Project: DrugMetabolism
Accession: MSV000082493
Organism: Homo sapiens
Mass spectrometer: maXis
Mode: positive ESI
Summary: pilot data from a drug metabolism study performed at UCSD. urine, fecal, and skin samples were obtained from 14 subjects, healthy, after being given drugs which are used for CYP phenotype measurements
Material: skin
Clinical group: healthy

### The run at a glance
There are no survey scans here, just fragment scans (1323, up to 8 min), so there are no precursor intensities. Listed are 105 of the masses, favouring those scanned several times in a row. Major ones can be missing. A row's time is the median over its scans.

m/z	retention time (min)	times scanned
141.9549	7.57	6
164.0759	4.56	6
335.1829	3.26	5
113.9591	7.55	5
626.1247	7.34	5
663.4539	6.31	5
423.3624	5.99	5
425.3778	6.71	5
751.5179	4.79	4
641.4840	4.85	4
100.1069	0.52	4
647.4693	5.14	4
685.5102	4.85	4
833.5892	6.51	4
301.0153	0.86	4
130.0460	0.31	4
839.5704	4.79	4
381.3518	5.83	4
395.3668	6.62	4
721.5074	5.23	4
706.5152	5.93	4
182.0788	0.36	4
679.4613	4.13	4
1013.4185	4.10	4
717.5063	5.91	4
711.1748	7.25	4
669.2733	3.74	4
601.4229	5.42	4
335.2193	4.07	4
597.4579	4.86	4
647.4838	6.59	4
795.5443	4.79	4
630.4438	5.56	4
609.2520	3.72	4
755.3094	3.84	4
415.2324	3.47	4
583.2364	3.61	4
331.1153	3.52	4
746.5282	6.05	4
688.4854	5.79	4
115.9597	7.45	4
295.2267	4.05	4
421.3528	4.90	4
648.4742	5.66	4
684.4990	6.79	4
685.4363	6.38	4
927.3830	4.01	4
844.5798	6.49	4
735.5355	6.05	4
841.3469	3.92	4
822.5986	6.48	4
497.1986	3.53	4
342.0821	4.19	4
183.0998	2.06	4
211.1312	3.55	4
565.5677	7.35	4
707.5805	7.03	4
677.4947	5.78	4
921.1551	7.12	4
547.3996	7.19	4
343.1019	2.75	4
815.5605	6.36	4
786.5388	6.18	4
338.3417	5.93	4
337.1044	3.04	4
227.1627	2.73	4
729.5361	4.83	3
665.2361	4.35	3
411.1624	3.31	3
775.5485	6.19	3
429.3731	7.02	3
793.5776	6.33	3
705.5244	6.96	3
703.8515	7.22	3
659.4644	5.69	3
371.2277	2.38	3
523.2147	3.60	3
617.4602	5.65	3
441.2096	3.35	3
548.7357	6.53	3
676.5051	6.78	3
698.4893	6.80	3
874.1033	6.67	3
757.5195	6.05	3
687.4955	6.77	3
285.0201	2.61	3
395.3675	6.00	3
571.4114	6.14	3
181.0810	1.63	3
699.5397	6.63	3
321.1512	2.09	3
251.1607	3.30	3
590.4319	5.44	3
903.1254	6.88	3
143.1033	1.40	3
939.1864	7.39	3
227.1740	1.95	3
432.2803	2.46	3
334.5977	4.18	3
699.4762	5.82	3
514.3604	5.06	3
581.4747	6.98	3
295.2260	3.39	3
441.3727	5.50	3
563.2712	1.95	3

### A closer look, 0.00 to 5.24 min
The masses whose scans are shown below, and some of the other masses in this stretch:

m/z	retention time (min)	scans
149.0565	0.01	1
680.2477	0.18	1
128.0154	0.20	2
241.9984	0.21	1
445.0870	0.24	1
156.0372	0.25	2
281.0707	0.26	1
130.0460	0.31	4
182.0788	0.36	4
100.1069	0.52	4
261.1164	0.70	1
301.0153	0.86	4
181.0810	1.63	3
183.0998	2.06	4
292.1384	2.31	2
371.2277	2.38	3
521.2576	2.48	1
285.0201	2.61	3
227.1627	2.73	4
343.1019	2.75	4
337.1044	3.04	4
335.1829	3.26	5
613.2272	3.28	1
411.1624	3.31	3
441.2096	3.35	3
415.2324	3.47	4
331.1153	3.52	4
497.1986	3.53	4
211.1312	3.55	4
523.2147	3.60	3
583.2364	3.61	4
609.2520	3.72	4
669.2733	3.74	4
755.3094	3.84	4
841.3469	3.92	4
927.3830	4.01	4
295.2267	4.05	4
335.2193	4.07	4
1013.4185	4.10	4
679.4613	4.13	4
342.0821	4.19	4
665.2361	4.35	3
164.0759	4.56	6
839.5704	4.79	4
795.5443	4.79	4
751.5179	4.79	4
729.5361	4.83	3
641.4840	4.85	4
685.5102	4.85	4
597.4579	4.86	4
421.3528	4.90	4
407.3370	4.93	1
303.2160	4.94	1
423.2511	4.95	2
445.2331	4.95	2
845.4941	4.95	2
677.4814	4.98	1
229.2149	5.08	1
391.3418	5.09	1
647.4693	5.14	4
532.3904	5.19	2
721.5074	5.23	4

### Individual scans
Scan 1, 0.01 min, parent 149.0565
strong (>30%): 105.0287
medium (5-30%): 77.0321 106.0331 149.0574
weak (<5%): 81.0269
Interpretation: Best ion formula, uncertain: C7H10NaO2+. A better scan would help confirm this. Much of the strong signal is not assigned to this ion.

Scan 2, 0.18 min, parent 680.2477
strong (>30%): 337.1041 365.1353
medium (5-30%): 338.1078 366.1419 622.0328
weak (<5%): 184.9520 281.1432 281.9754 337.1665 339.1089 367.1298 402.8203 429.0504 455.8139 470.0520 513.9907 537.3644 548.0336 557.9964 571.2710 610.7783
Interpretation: Ranked ion formulas (unconfirmed): C39H38NO10+ 0.31. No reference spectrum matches.

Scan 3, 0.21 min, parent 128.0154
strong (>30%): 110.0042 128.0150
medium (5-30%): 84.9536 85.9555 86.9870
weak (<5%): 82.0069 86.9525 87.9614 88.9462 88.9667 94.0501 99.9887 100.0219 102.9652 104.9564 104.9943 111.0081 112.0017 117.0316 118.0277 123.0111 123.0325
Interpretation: Best ion formula, uncertain: C5H6NOS+.
Peak formulas, by exact mass: 128.0150 = precursor | 110.0042 = C5H4NS+

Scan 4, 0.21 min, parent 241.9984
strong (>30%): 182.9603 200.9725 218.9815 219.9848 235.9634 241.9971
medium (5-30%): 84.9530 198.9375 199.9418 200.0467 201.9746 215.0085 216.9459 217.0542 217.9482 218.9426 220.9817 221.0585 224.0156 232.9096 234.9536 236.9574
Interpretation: Reads as inorganic or metal-containing ion.

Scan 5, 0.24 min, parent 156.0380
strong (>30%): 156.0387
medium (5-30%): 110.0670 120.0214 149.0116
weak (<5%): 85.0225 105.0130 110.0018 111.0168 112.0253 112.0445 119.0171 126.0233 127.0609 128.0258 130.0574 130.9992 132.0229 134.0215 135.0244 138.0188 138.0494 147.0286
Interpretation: Losses from the precursor: CH3NO to 111.0168. By mass alone: 111.0168 C4H3N2O2+. No confident formula. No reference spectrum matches.

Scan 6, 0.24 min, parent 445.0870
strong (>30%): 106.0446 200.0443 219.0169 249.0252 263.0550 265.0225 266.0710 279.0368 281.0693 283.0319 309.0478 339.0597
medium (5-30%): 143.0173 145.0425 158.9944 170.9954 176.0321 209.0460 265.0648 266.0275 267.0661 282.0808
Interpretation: Reads as metal adduct ion. A better scan would help confirm this.

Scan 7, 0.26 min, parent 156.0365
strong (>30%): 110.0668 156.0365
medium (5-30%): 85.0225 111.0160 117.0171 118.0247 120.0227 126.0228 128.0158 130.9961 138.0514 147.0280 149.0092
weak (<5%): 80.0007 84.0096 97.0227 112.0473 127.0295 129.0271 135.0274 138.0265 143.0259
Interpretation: Losses from the precursor: H2O to 138.0265, CO2 to 112.0473. No confident formula. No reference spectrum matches.

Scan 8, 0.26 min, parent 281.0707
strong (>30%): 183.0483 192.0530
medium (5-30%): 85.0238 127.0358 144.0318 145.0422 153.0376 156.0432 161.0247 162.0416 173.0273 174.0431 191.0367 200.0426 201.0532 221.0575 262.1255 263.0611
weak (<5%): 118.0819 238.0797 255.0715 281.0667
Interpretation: Probably not a sample metabolite as such: calcium adduct ion, CaC12H17O5+.

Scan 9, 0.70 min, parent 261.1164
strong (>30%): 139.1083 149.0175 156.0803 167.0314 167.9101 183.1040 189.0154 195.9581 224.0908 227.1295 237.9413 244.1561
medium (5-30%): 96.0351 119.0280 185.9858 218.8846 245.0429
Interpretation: Losses from the precursor: H2S to 227.1295. By mass alone: 156.0803 C11H10N+. No confident formula. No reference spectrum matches.

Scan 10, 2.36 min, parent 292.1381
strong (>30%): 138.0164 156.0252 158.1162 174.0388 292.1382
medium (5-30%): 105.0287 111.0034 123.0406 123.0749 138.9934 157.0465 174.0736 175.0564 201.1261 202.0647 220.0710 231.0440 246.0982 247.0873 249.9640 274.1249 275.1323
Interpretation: C12H22NO7+; most likely C12H21NO7 as [M+H]+. No structure assigned. Likely class: Carboxylic acids and derivatives. A better scan would help confirm this.
Peak formulas, by exact mass: 292.1382 = precursor | 274.1249 = C12H20NO6+ | 246.0982 = C10H16NO6+ | 174.0736 = C7H12NO4+ | 174.0388 = C6H8NO5+ | 158.1162 = C8H16NO2+ | 138.0164 = C6H4NO3+

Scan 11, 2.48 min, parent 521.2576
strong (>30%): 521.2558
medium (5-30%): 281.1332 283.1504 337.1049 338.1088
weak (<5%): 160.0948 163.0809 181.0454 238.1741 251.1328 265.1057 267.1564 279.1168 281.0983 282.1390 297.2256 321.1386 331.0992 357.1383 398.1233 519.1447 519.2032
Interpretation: No confident formula. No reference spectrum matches.

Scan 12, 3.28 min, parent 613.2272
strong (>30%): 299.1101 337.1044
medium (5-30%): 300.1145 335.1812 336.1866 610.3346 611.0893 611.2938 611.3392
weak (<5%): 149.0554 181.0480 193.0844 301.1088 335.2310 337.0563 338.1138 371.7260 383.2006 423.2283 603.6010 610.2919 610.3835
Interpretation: Ranked ion formulas (unconfirmed): C32H37O12+ 0.31. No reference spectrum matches.

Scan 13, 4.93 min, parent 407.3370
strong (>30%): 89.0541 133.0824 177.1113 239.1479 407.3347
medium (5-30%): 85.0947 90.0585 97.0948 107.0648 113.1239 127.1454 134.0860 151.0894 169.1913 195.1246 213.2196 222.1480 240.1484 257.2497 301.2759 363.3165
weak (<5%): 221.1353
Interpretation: Composition C22H47O6+; not identified further.

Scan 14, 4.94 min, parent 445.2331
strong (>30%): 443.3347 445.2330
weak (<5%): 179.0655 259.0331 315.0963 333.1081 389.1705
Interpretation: Best ion formula, uncertain: C20H39NaO7P+. Much of the strong signal is not assigned to this ion.

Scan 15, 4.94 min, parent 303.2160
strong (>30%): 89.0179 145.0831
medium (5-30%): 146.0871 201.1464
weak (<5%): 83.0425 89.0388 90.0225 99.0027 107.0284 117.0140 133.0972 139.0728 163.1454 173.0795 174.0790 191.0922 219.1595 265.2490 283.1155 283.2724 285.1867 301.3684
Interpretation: Composition C16H31O5+; not identified further. A better scan would help confirm this. Much of the strong signal is not assigned to this ion.

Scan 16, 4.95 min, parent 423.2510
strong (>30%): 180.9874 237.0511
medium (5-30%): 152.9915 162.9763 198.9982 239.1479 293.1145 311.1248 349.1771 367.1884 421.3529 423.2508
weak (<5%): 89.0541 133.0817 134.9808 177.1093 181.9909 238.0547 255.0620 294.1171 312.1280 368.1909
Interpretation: Likely dibutyl 2-dibutoxyphosphorylbutanedioate, CCCCOC(=O)CC(C(=O)OCCCC)P(=O)(OCCCC)OCCCC (C20H39O7P, [M+H]+).
Peak formulas, by exact mass: 423.2508 = precursor | 367.1884 = C16H32O7P+ | 349.1771 = C16H30O6P+ | 311.1248 = C12H24O7P+ | 293.1145 = C12H22O6P+ | 255.0620 = C8H16O7P+ | 237.0511 = C8H14O6P+ | 198.9982 = C4H8O7P+ | 180.9874 = C4H6O6P+
Candidates for C20H39O7P [M+H]+, with the chance of each: dibutyl 2-dibutoxyphosphorylbutanedioate, CCCCOC(=O)CC(C(=O)OCCCC)P(=O)(OCCCC)OCCCC (0.76) | something else (0.24)

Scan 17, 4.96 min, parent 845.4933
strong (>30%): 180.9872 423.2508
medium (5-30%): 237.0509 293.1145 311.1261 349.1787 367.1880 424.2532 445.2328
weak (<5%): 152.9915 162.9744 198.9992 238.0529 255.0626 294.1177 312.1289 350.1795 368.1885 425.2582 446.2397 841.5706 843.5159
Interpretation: Comes out with scan 16, and the two masses fit one molecule, C20H39O7P, as [M+H]+ there and [2M+H]+ here. That would make the ion C40H79O14P2+.
Peak formulas, by exact mass: 237.0509 = C8H14O6P+ | 198.9992 = C4H8O7P+ | 180.9872 = C4H6O6P+

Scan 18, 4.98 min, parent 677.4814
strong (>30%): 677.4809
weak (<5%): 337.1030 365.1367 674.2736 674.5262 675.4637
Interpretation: Composition C34H70NaO11+; not identified further. This ion alone may not settle the call.

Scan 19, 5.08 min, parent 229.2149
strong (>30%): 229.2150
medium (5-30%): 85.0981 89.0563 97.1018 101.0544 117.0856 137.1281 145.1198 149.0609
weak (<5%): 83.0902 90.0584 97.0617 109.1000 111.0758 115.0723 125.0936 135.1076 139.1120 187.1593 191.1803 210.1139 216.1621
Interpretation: Best ion formula, uncertain: C14H29O2+.

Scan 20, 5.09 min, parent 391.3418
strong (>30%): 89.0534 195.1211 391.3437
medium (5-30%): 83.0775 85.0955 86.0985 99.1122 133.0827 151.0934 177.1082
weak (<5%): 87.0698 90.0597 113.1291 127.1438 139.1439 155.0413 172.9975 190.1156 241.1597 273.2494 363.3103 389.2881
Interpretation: C22H47O5+; most likely C22H46O5 as [M+H]+. No structure assigned.

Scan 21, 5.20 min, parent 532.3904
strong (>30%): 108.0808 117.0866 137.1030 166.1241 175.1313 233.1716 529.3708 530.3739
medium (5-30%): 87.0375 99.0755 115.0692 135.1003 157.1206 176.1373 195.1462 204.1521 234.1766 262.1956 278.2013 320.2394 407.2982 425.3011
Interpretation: By mass alone: 135.1003 C6H15O3+, 108.0808 C7H10N+. No confident formula. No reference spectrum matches.

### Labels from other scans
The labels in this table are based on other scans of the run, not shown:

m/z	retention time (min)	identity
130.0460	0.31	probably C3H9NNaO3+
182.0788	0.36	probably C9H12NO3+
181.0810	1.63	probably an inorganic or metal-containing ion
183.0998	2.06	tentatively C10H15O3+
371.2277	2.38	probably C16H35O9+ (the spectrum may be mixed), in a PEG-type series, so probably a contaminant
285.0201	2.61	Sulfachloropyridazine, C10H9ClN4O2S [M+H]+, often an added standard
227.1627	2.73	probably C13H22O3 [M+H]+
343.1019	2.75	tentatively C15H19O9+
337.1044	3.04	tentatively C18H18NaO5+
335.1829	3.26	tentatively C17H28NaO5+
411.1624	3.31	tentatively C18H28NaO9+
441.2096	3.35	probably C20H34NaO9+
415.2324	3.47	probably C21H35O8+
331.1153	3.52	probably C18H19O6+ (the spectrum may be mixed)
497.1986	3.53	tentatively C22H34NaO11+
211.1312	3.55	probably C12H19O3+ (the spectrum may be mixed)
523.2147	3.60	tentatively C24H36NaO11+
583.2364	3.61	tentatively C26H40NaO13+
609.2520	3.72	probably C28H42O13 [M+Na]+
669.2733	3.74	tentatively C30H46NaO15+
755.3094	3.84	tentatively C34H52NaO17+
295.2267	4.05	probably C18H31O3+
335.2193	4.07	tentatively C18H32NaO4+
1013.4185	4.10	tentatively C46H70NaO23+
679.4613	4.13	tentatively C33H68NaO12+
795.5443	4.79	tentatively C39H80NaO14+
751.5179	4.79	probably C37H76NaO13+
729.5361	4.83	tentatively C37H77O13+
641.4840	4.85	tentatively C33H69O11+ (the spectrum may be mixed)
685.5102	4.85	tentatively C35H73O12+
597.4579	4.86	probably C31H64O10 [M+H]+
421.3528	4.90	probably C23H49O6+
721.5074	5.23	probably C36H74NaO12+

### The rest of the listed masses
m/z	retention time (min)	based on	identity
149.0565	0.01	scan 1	tentatively C7H10NaO2+ (the spectrum may be mixed)
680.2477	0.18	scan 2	unknown
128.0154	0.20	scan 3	tentatively C5H6NOS+
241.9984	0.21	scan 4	probably an inorganic or metal-containing ion
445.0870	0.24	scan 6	probably a metal adduct ion
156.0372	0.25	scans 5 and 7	unknown
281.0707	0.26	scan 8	probably a calcium adduct ion
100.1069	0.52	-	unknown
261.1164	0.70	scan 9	unknown
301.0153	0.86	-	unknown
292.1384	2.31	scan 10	probably C12H21NO7 [M+H]+
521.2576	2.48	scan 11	unknown
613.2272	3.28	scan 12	unknown
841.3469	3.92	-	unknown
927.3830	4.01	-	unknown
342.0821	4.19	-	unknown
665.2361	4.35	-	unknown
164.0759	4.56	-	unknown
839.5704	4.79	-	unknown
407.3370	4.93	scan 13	probably C22H47O6+
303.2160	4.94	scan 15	probably C16H31O5+ (the spectrum may be mixed)
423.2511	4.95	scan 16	likely dibutyl 2-dibutoxyphosphorylbutanedioate, C20H39O7P [M+H]+, usually a lab contaminant
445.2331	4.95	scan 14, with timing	probably [M+Na]+ of the molecule that gives 423.2511 (likely dibutyl 2-dibutoxyphosphorylbutanedioate), usually a lab contaminant
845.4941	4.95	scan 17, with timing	probably [2M+H]+ of the molecule that gives 423.2511 (likely dibutyl 2-dibutoxyphosphorylbutanedioate), usually a lab contaminant
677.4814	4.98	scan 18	probably C34H70NaO11+
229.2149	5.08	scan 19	tentatively C14H29O2+
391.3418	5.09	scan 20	probably C22H46O5 [M+H]+, in a PEG-type series, so probably a contaminant
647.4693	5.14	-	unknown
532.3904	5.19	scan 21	unknown

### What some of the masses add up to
- At 4.95 min, 3 masses probably come from one molecule, likely dibutyl 2-dibutoxyphosphorylbutanedioate (C20H39O7P), usually a lab contaminant: 423.2511 [M+H]+, 445.2331 [M+Na]+ and 845.4941 [2M+H]+.